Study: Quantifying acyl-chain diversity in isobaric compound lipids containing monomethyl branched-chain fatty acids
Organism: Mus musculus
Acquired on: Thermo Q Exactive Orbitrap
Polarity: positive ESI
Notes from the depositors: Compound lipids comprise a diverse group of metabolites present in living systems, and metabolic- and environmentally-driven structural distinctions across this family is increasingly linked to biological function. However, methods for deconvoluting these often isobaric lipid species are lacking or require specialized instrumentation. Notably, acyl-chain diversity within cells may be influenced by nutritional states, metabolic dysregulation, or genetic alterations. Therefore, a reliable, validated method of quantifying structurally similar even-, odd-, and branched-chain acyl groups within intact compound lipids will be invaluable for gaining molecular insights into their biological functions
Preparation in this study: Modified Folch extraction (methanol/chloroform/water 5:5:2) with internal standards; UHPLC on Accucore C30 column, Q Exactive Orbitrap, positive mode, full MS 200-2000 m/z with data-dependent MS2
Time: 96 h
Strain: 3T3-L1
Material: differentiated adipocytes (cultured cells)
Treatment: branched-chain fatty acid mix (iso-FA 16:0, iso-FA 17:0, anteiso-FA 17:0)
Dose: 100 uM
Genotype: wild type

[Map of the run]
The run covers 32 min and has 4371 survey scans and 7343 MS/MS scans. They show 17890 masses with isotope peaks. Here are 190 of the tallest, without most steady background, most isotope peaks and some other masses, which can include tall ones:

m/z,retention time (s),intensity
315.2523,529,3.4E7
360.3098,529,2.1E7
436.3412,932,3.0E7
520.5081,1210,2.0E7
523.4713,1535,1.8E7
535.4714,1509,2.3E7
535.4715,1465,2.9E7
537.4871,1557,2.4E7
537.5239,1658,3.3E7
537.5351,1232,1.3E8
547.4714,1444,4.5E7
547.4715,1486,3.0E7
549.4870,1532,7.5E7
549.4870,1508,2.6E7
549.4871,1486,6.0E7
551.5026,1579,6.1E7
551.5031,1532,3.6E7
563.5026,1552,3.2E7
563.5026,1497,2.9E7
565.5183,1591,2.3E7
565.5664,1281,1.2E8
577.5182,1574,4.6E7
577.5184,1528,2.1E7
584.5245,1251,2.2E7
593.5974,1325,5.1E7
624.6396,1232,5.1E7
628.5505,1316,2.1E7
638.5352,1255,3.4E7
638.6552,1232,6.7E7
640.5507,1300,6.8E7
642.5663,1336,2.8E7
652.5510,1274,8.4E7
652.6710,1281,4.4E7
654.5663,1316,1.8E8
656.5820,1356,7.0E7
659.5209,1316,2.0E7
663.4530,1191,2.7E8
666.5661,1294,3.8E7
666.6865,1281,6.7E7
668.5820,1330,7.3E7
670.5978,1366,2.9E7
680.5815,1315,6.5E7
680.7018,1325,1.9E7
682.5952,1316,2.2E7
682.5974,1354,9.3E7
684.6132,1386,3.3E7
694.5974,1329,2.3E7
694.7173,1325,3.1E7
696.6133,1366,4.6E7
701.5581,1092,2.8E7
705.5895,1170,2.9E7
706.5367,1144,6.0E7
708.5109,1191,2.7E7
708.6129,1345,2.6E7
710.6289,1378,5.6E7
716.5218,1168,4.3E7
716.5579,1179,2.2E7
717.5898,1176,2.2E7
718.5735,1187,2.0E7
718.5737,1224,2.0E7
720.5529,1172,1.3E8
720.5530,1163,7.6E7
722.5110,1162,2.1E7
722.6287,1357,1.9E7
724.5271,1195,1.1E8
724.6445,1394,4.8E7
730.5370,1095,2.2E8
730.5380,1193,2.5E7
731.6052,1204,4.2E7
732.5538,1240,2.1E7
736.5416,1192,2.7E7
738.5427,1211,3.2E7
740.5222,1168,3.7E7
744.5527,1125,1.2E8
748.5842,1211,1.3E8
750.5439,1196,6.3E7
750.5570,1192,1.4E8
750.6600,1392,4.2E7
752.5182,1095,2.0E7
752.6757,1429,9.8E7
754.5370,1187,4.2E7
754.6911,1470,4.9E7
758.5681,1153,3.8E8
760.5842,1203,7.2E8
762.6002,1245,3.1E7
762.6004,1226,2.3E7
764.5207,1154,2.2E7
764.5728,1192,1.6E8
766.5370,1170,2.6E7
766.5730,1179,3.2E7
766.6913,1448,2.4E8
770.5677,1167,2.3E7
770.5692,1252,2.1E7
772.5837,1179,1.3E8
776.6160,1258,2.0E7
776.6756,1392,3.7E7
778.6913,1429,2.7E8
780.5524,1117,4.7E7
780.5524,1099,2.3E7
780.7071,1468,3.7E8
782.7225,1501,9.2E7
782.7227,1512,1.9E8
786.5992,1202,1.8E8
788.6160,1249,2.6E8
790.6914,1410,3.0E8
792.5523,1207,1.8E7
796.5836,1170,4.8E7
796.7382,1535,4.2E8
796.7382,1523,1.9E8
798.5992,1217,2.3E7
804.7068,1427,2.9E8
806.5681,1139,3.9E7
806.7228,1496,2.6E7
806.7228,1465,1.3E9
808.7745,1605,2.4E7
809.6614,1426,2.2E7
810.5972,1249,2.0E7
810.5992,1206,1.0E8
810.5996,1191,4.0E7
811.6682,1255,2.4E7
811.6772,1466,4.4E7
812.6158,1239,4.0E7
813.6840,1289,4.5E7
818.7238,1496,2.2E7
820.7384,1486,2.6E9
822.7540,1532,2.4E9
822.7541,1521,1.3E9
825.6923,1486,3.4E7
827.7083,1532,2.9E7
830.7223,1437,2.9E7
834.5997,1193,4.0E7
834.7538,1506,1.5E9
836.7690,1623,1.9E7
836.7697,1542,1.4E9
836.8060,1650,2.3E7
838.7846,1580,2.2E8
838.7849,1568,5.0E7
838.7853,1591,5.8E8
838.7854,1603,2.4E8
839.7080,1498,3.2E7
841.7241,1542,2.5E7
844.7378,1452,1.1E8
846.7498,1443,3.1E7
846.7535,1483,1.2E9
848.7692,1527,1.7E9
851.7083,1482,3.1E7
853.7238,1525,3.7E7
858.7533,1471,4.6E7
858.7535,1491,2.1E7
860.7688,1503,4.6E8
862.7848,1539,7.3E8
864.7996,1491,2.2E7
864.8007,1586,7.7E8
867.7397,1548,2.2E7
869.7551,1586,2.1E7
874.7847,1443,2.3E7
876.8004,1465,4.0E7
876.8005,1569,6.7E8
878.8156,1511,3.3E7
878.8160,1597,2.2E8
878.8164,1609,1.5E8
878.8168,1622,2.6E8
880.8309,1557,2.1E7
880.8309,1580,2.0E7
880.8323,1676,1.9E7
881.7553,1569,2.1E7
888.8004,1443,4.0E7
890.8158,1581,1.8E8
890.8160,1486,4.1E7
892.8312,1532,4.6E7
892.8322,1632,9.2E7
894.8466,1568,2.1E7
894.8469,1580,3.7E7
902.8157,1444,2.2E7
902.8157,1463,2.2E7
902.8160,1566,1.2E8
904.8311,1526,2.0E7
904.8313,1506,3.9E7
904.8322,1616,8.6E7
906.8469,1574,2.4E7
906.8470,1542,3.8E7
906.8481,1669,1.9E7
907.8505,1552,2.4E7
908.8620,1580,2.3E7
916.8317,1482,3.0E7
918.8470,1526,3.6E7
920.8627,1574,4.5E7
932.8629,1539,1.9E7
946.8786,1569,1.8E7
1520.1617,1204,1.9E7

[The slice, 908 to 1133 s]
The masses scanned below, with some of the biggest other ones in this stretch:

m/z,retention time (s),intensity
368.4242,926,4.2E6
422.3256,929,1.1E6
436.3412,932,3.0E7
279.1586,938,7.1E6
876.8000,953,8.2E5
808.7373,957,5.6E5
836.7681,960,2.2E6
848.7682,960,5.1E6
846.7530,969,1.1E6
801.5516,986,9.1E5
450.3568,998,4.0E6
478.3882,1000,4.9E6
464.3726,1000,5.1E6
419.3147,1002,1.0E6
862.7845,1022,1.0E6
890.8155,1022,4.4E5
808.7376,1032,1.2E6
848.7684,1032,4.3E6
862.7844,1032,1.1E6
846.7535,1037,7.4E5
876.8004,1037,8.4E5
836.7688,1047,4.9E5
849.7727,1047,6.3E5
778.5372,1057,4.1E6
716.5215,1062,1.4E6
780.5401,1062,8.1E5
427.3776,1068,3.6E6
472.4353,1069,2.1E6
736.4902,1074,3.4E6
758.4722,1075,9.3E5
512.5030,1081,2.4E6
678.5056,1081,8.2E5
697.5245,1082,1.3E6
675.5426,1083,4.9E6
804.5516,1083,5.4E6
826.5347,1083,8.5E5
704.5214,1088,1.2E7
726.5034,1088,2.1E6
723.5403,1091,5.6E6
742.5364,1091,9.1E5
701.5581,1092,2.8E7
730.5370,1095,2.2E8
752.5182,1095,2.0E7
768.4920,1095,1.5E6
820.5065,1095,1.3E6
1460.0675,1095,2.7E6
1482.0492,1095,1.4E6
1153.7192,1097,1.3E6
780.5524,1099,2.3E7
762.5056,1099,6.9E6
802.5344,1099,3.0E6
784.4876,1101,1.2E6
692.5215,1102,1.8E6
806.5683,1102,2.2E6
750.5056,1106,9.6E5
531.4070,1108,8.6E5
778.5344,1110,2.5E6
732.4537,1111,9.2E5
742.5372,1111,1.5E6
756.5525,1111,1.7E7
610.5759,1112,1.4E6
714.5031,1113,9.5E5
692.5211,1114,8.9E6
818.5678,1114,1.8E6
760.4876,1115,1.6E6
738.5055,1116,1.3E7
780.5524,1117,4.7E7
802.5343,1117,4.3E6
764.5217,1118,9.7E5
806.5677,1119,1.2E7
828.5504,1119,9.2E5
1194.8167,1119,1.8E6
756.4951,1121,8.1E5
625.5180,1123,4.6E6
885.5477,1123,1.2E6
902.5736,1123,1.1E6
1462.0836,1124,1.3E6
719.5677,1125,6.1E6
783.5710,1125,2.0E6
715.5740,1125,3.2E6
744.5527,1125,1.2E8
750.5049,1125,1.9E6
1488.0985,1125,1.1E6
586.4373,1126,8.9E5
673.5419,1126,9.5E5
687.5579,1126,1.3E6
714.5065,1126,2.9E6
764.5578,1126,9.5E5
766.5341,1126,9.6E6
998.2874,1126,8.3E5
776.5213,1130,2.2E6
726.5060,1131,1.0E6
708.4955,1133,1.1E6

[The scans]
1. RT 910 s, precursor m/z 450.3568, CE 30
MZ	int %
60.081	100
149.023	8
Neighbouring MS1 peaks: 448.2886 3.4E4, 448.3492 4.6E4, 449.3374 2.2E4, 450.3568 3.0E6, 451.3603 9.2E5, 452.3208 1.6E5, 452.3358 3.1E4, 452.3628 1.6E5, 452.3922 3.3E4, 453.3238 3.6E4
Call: The ion is C27H48NO4+.
Peaks: 149.023 C8H5O3+; 60.081 C3H10N+

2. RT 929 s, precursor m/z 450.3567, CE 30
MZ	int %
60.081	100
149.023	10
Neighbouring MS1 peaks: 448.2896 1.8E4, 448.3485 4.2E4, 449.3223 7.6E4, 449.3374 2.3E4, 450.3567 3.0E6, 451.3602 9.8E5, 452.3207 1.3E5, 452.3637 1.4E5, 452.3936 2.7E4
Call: The ion is C27H48NO4+.
Peaks: 149.023 C8H5O3+; 60.081 C3H10N+

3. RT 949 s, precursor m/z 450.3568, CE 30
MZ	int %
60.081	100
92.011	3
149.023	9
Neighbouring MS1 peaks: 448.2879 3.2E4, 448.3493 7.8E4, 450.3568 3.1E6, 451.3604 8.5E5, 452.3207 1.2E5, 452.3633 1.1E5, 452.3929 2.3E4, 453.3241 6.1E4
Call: Ion formula probably C27H48NO4+. A better scan would help confirm this.
Peaks: 149.023 C8H5O3+; 60.081 C3H10N+

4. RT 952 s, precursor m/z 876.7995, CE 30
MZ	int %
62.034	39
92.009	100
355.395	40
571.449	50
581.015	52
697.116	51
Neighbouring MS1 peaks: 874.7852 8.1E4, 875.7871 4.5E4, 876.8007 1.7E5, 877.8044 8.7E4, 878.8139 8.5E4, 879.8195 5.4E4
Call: Ion formula probably C55H106NO6+. A better scan would help confirm this. Much of the strong signal is not assigned to this ion.

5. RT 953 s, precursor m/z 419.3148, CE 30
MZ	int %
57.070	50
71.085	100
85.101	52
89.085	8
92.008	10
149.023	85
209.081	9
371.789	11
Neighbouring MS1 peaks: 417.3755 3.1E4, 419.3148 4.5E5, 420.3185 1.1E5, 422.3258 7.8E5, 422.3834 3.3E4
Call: Likely formula C26H42O4 ([M+H]+, ion C26H43O4+). Class: Benzene and substituted derivatives.
Peaks: 209.081 C11H13O4+; 149.023 C8H5O3+; 85.101 C6H13+; 71.085 C5H11+; 57.070 C4H9+

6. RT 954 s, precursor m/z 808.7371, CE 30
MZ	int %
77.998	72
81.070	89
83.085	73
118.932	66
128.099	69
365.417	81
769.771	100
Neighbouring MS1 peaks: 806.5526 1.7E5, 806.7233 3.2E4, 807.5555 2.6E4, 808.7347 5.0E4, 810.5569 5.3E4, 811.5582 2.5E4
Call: Ion formula probably C50H98NO6+.

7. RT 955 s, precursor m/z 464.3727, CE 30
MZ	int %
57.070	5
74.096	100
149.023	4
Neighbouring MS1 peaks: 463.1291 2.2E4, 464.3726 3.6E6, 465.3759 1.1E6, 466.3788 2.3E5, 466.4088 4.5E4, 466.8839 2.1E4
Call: Ion formula probably C28H50NO4+.
Peaks: 74.096 C4H12N+; 57.070 C4H9+

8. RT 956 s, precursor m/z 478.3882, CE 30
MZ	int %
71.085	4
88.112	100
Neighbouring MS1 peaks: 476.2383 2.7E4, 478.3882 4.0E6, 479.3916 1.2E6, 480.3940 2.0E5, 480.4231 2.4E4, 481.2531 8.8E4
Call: Ion formula probably C29H52NO4+.
Peaks: 88.112 C5H14N+

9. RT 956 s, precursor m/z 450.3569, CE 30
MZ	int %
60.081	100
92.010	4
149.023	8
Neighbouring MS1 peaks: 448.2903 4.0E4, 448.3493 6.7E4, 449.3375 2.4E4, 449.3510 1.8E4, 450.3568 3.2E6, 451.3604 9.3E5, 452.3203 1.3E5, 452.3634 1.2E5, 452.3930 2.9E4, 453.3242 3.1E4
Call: Ion formula probably C27H48NO4+. A better scan would help confirm this.
Peaks: 149.023 C8H5O3+; 60.081 C3H10N+

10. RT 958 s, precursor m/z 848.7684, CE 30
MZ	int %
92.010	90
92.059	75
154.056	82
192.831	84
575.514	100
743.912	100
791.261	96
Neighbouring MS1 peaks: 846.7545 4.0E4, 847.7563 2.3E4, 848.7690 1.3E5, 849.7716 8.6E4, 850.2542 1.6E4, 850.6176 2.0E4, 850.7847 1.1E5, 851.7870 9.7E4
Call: Ion formula probably C53H102NO6+. A better scan would help confirm this. Much of the strong signal is not assigned to this ion.

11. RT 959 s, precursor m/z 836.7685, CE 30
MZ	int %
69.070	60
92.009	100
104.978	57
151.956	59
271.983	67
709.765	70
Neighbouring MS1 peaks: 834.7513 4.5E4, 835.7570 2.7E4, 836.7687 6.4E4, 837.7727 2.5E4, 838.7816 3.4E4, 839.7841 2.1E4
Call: Ion formula probably C52H102NO6+. Much of the strong signal is not assigned to this ion.

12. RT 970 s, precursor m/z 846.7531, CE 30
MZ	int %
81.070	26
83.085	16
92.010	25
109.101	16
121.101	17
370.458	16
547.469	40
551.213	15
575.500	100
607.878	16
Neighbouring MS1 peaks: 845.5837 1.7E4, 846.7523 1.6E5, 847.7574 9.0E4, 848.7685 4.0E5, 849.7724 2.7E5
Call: triacylglycerol; TG 50:3; C53H96O6; [M+NH4]+.
Peaks: 575.500 C37H67O4+; 547.469 C35H63O4+; 121.101 C9H13+; 109.101 C8H13+; 83.085 C6H11+; 81.070 C6H9+

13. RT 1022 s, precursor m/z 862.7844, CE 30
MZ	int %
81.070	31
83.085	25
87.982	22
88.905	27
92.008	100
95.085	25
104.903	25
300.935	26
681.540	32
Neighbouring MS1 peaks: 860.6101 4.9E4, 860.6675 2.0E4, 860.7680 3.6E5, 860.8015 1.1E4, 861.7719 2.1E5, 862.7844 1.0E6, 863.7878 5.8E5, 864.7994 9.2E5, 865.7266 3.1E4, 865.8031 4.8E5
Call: Ion formula probably C54H104NO6+. A better scan would help confirm this. Much of the strong signal is not assigned to this ion.

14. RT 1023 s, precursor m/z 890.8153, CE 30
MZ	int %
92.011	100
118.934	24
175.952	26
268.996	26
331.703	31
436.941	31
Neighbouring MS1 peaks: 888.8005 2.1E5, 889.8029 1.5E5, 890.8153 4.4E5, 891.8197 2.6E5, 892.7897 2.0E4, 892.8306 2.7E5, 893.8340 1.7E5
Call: Ion formula probably C56H108NO6+.

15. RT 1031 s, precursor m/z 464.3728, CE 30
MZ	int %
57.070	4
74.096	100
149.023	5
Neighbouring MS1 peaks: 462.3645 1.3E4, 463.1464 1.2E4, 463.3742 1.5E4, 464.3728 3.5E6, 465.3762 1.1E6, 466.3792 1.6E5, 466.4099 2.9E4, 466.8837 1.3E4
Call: Ion formula probably C28H50NO4+.
Peaks: 149.023 C8H5O3+; 74.096 C4H12N+; 57.070 C4H9+

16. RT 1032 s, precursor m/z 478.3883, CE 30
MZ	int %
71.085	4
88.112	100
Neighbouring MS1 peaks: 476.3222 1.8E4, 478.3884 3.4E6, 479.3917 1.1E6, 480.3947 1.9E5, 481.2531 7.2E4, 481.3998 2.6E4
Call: Ion formula probably C29H52NO4+.
Peaks: 88.112 C5H14N+

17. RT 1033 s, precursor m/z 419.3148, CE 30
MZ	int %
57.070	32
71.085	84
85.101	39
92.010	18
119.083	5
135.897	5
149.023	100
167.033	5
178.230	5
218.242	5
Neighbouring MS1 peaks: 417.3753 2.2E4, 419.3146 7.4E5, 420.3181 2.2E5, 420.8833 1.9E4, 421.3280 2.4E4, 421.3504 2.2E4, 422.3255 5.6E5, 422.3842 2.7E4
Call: Likely formula C26H42O4 ([M+H]+, ion C26H43O4+). Class: Benzene and substituted derivatives.
Peaks: 167.033 C8H7O4+; 149.023 C8H5O3+; 85.101 C6H13+; 71.085 C5H11+; 57.070 C4H9+

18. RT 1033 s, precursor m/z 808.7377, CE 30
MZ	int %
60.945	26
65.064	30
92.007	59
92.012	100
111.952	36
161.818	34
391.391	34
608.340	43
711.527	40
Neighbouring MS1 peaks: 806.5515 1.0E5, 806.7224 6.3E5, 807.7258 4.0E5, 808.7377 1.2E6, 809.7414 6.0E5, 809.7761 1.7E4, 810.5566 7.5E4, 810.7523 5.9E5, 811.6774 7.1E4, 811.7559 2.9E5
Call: Ion formula probably C50H98NO6+. Much of the strong signal is not assigned to this ion.

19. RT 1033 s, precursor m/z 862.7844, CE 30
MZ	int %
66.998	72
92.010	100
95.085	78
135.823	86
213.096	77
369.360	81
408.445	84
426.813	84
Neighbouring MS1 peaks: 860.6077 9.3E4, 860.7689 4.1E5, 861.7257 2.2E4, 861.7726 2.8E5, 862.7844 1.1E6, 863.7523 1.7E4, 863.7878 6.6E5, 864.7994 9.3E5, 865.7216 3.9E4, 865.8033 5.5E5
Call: Ion formula probably C54H104NO6+. Much of the strong signal is not assigned to this ion.

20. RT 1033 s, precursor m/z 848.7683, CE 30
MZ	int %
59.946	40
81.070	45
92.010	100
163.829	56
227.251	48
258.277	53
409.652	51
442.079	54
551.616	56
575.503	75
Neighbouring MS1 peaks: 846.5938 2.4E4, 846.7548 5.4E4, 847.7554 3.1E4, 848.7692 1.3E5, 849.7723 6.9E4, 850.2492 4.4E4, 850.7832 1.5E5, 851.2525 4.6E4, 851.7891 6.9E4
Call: Ion formula probably C53H102NO6+.

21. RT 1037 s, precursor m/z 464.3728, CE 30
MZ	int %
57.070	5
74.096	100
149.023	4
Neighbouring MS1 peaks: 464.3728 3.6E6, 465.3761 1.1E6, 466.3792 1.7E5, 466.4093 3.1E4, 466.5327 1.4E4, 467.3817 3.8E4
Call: Ion formula probably C28H50NO4+.
Peaks: 149.023 C8H5O3+; 74.096 C4H12N+; 57.070 C4H9+

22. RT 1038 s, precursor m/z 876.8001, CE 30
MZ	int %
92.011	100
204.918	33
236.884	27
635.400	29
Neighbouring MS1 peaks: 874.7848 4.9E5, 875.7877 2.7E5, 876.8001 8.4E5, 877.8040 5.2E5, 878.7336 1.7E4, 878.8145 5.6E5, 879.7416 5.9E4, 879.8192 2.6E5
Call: Ion formula probably C55H106NO6+. A better scan would help confirm this.

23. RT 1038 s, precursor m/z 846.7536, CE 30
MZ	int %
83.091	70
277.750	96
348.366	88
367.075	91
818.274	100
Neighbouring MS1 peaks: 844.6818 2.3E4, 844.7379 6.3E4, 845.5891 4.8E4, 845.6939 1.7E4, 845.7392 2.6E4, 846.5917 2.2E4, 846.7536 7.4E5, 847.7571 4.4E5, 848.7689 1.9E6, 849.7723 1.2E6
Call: Ion formula probably C53H100NO6+. Much of the strong signal is not assigned to this ion.

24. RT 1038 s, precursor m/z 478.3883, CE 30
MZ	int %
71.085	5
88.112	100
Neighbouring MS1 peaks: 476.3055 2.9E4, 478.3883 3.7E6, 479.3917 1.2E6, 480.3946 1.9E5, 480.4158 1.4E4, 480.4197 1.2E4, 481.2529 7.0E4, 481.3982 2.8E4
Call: Ion formula probably C29H52NO4+.
Peaks: 88.112 C5H14N+; 71.085 C5H11+

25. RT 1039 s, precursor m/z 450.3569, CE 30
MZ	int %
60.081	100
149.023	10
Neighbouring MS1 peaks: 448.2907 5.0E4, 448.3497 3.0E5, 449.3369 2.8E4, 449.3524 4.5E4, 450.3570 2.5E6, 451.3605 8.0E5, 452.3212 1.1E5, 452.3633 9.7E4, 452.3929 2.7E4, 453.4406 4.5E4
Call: The ion is C27H48NO4+. A better scan would help confirm this.
Peaks: 149.023 C8H5O3+; 60.081 C3H10N+

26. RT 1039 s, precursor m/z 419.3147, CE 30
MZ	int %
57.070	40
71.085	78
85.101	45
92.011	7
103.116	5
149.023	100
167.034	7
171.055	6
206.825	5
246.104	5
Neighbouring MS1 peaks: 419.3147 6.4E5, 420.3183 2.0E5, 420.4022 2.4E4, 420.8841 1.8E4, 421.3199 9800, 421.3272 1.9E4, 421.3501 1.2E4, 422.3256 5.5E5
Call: Likely formula C26H42O4 ([M+H]+, ion C26H43O4+). Class: Benzene and substituted derivatives.
Peaks: 167.034 C8H7O4+; 149.023 C8H5O3+; 85.101 C6H13+; 71.085 C5H11+; 57.070 C4H9+

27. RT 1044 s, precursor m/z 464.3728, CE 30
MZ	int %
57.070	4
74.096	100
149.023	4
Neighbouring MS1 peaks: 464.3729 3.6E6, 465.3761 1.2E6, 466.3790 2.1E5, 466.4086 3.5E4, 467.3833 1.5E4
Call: Ion formula probably C28H50NO4+.
Peaks: 149.023 C8H5O3+; 74.096 C4H12N+; 57.070 C4H9+

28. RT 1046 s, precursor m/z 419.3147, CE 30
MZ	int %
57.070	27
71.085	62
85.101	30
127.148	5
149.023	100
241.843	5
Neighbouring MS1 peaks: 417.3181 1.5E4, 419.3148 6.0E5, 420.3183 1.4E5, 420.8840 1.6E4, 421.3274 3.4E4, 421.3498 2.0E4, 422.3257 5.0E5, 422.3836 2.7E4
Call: Likely formula C26H42O4 ([M+H]+, ion C26H43O4+).
Peaks: 149.023 C8H5O3+; 127.148 C9H19+; 85.101 C6H13+; 71.085 C5H11+; 57.070 C4H9+

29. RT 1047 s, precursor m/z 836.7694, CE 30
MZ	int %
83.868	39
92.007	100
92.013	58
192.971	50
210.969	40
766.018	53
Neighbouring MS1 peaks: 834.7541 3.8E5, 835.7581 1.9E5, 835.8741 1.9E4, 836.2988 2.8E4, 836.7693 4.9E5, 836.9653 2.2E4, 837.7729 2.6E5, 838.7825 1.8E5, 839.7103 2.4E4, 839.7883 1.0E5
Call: Ion formula probably C52H102NO6+. Much of the strong signal is not assigned to this ion.

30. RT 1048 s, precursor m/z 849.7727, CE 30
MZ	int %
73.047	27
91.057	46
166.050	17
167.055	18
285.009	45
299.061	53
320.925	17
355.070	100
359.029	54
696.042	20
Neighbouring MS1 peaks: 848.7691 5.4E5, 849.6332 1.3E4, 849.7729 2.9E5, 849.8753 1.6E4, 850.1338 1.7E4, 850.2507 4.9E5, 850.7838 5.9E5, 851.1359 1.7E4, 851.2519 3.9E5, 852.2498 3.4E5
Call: The ion is C53H102NO6+. What was isolated is the M+1 isotope of that ion. The spectrum may be mixed.

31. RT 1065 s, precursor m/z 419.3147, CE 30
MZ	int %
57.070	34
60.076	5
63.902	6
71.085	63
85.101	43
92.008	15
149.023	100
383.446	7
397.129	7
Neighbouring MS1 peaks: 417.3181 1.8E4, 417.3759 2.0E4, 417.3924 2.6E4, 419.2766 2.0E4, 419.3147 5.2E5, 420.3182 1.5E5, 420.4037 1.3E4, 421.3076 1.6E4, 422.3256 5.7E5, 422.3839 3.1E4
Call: Likely formula C26H42O4 ([M+H]+, ion C26H43O4+). Class: Benzene and substituted derivatives.
Peaks: 149.023 C8H5O3+; 85.101 C6H13+; 71.085 C5H11+; 57.070 C4H9+

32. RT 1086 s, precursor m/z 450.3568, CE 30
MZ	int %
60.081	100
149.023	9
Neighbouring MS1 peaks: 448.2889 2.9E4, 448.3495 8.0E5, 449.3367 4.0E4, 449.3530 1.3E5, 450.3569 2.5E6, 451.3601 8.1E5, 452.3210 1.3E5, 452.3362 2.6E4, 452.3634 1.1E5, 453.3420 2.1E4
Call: Ion formula probably C27H48NO4+.
Peaks: 149.023 C8H5O3+; 60.081 C3H10N+

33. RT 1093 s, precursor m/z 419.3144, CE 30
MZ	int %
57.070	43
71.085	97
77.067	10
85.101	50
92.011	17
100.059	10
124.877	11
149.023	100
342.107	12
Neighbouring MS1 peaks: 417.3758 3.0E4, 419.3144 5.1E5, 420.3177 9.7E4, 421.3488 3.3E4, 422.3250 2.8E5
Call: Likely formula C26H42O4 ([M+H]+, ion C26H43O4+).
Peaks: 149.023 C8H5O3+; 85.101 C6H13+; 71.085 C5H11+; 57.070 C4H9+

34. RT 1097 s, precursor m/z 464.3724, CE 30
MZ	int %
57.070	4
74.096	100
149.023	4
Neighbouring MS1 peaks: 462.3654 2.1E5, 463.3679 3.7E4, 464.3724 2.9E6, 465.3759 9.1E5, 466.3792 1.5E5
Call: Ion formula probably C28H50NO4+.
Peaks: 149.023 C8H5O3+; 74.096 C4H12N+; 57.070 C4H9+

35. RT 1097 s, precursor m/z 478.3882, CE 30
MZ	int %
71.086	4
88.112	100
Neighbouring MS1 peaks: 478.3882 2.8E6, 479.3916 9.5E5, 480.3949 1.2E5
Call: Ion formula probably C29H52NO4+.
Peaks: 88.112 C5H14N+; 71.086 C5H11+

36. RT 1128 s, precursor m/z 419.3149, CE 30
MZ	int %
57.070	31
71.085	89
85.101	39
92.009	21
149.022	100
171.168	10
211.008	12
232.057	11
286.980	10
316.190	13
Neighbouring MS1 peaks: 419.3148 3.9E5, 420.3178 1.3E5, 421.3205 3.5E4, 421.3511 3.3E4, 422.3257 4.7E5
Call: Likely formula C26H42O4 ([M+H]+, ion C26H43O4+). Class: Benzene and substituted derivatives.
Peaks: 149.022 C8H5O3+; 85.101 C6H13+; 71.085 C5H11+; 57.070 C4H9+

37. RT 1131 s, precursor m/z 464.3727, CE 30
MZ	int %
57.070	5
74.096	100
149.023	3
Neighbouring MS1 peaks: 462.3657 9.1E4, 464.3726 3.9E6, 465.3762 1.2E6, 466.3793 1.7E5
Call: Ion formula probably C28H50NO4+.
Peaks: 74.096 C4H12N+; 57.070 C4H9+

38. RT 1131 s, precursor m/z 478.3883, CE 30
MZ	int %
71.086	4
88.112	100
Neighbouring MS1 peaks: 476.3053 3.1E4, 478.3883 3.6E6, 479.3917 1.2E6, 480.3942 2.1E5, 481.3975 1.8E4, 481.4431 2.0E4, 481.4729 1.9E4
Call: Ion formula probably C29H52NO4+.
Peaks: 88.112 C5H14N+; 71.086 C5H11+

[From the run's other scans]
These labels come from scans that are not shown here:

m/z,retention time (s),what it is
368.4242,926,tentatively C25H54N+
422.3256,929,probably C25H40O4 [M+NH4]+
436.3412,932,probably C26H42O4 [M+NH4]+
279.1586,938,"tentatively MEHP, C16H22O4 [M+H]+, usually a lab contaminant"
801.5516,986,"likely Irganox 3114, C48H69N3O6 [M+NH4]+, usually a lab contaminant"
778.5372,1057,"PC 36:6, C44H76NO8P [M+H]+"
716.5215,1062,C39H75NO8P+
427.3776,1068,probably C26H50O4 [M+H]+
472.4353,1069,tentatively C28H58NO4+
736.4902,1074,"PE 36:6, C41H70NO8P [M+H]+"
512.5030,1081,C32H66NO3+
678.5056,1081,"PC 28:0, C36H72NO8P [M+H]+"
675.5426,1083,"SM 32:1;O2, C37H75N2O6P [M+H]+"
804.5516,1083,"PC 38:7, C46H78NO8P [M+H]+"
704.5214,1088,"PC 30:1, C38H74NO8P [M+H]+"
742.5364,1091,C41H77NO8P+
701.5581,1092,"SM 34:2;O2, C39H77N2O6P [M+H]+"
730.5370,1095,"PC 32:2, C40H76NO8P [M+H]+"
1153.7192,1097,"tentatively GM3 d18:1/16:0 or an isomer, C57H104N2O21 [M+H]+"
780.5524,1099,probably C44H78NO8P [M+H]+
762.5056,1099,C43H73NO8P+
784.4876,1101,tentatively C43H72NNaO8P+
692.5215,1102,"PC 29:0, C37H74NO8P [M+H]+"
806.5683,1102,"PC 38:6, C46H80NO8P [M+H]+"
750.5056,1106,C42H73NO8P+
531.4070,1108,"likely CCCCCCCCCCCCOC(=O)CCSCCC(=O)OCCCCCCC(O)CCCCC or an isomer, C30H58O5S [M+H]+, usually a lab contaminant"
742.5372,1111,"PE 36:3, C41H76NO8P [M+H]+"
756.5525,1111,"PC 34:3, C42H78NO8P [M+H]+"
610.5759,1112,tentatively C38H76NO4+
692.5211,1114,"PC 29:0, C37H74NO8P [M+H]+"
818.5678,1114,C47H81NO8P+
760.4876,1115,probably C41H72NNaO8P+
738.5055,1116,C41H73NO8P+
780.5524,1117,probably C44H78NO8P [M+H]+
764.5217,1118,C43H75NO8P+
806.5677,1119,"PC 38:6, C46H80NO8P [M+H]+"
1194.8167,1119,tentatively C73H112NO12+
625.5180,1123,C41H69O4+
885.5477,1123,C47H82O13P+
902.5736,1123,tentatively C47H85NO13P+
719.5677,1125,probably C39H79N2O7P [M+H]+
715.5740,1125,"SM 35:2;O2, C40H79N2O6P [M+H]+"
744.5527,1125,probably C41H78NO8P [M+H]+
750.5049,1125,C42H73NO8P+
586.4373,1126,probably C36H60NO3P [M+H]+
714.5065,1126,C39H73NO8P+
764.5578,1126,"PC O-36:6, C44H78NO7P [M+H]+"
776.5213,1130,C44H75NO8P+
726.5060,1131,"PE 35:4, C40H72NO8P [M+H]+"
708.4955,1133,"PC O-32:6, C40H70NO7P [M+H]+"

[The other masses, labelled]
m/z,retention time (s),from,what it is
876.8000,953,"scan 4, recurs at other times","tentatively C55H106NO6+ (the spectrum may be mixed) (perhaps background, or a peak's tail)"
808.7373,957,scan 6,tentatively C50H98NO6+
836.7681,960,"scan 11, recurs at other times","tentatively C52H102NO6+ (the spectrum may be mixed) (perhaps background, or a peak's tail)"
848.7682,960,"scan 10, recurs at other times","tentatively C53H102NO6+ (the spectrum may be mixed) (perhaps background, or a peak's tail)"
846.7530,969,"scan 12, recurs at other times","TG 50:3, C53H96O6 [M+NH4]+ (perhaps background, or a peak's tail)"
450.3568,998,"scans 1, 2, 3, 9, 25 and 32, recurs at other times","C27H48NO4+ (perhaps background, or a peak's tail)"
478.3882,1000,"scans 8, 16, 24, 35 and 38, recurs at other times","tentatively C29H52NO4+ (perhaps background, or a peak's tail)"
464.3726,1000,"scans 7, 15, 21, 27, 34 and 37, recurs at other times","tentatively C28H50NO4+ (perhaps background, or a peak's tail)"
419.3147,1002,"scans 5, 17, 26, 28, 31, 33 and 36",probably C26H42O4 [M+H]+
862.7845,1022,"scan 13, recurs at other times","tentatively C54H104NO6+ (the spectrum may be mixed) (perhaps background, or a peak's tail)"
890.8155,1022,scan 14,tentatively C56H108NO6+
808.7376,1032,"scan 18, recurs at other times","tentatively C50H98NO6+ (the spectrum may be mixed) (perhaps background, or a peak's tail)"
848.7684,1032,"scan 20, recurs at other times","tentatively C53H102NO6+ (perhaps background, or a peak's tail)"
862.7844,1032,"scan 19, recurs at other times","tentatively C54H104NO6+ (the spectrum may be mixed) (perhaps background, or a peak's tail)"
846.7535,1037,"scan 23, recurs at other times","tentatively C53H100NO6+ (the spectrum may be mixed) (perhaps background, or a peak's tail)"
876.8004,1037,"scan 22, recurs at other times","tentatively C55H106NO6+ (perhaps background, or a peak's tail)"
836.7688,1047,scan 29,tentatively C52H102NO6+ (the spectrum may be mixed)
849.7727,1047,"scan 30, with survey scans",probably an isotope peak of 848.7693
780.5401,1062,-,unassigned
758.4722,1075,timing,probably [M+Na]+ of the molecule that gives 736.4902 (PE 36:6)
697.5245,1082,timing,probably [M+Na]+ of the molecule that gives 675.5426 (SM 32:1;O2)
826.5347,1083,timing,probably [M+Na]+ of the molecule that gives 804.5516 (PC 38:7)
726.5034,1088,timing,probably [M+Na]+ of the molecule that gives 704.5214 (PC 30:1)
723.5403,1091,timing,probably [M+Na]+ of the molecule that gives 701.5581 (SM 34:2;O2)
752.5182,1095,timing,probably [M+Na]+ of the molecule that gives 730.5370 (PC 32:2)
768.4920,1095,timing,probably [M+K]+ of the molecule that gives 730.5370 (PC 32:2)
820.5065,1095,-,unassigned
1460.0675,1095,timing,probably [2M+H]+ of the molecule that gives 730.5370 (PC 32:2)
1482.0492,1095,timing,probably [2M+Na]+ of the molecule that gives 730.5370 (PC 32:2)
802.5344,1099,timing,probably [M+Na]+ of the molecule that gives 780.5524 (C44H78NO8P)
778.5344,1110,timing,probably [M+Na]+ of the molecule that gives 756.5525 (PC 34:3)
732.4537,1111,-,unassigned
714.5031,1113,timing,probably [M+Na]+ of the molecule that gives 692.5211 (PC 29:0)
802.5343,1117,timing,probably [M+Na]+ of the molecule that gives 780.5524 (C44H78NO8P)
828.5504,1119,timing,probably [M+Na]+ of the molecule that gives 806.5677 (PC 38:6)
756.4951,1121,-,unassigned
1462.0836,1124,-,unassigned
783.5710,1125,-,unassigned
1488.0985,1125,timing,probably [2M+H]+ of the molecule that gives 744.5527 (C41H78NO8P)
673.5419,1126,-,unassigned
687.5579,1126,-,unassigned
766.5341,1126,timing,probably [M+Na]+ of the molecule that gives 744.5527 (C41H78NO8P)
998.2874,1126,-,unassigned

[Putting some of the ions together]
- At 1074 s, 2 masses probably come from one molecule, PE 36:6 (C41H70NO8P): 736.4902 [M+H]+ and 758.4722 [M+Na]+.
- At 1083 s, 2 masses probably come from one molecule, PC 38:7 (C46H78NO8P): 804.5516 [M+H]+ and 826.5347 [M+Na]+.
- At 1083 s, 2 masses probably come from one molecule, SM 32:1;O2 (C37H75N2O6P): 675.5426 [M+H]+ and 697.5245 [M+Na]+.
- At 1088 s, 2 masses probably come from one molecule, PC 30:1 (C38H74NO8P): 704.5214 [M+H]+ and 726.5034 [M+Na]+.
- At 1092 s, 2 masses probably come from one molecule, SM 34:2;O2 (C39H77N2O6P): 701.5581 [M+H]+ and 723.5403 [M+Na]+.
- At 1095 s, 5 masses probably come from one molecule, PC 32:2 (C40H76NO8P): 730.5370 [M+H]+, 752.5182 [M+Na]+, 768.4920 [M+K]+, 1460.0675 [2M+H]+ and 1482.0492 [2M+Na]+.
- At 1099 s, 2 masses probably come from one molecule, C44H78NO8P: 780.5524 [M+H]+ and 802.5344 [M+Na]+.
- At 1111 s, 2 masses probably come from one molecule, PC 34:3 (C42H78NO8P): 756.5525 [M+H]+ and 778.5344 [M+Na]+.
- At 1114 s, 2 masses probably come from one molecule, PC 29:0 (C37H74NO8P): 692.5211 [M+H]+ and 714.5031 [M+Na]+.
- At 1117 s, 2 masses probably come from one molecule, C44H78NO8P: 780.5524 [M+H]+ and 802.5343 [M+Na]+.
- At 1119 s, 2 masses probably come from one molecule, PC 38:6 (C46H80NO8P): 806.5677 [M+H]+ and 828.5504 [M+Na]+.
- At 1125 s, 3 masses probably come from one molecule, C41H78NO8P: 744.5527 [M+H]+, 766.5341 [M+Na]+ and 1488.0985 [2M+H]+.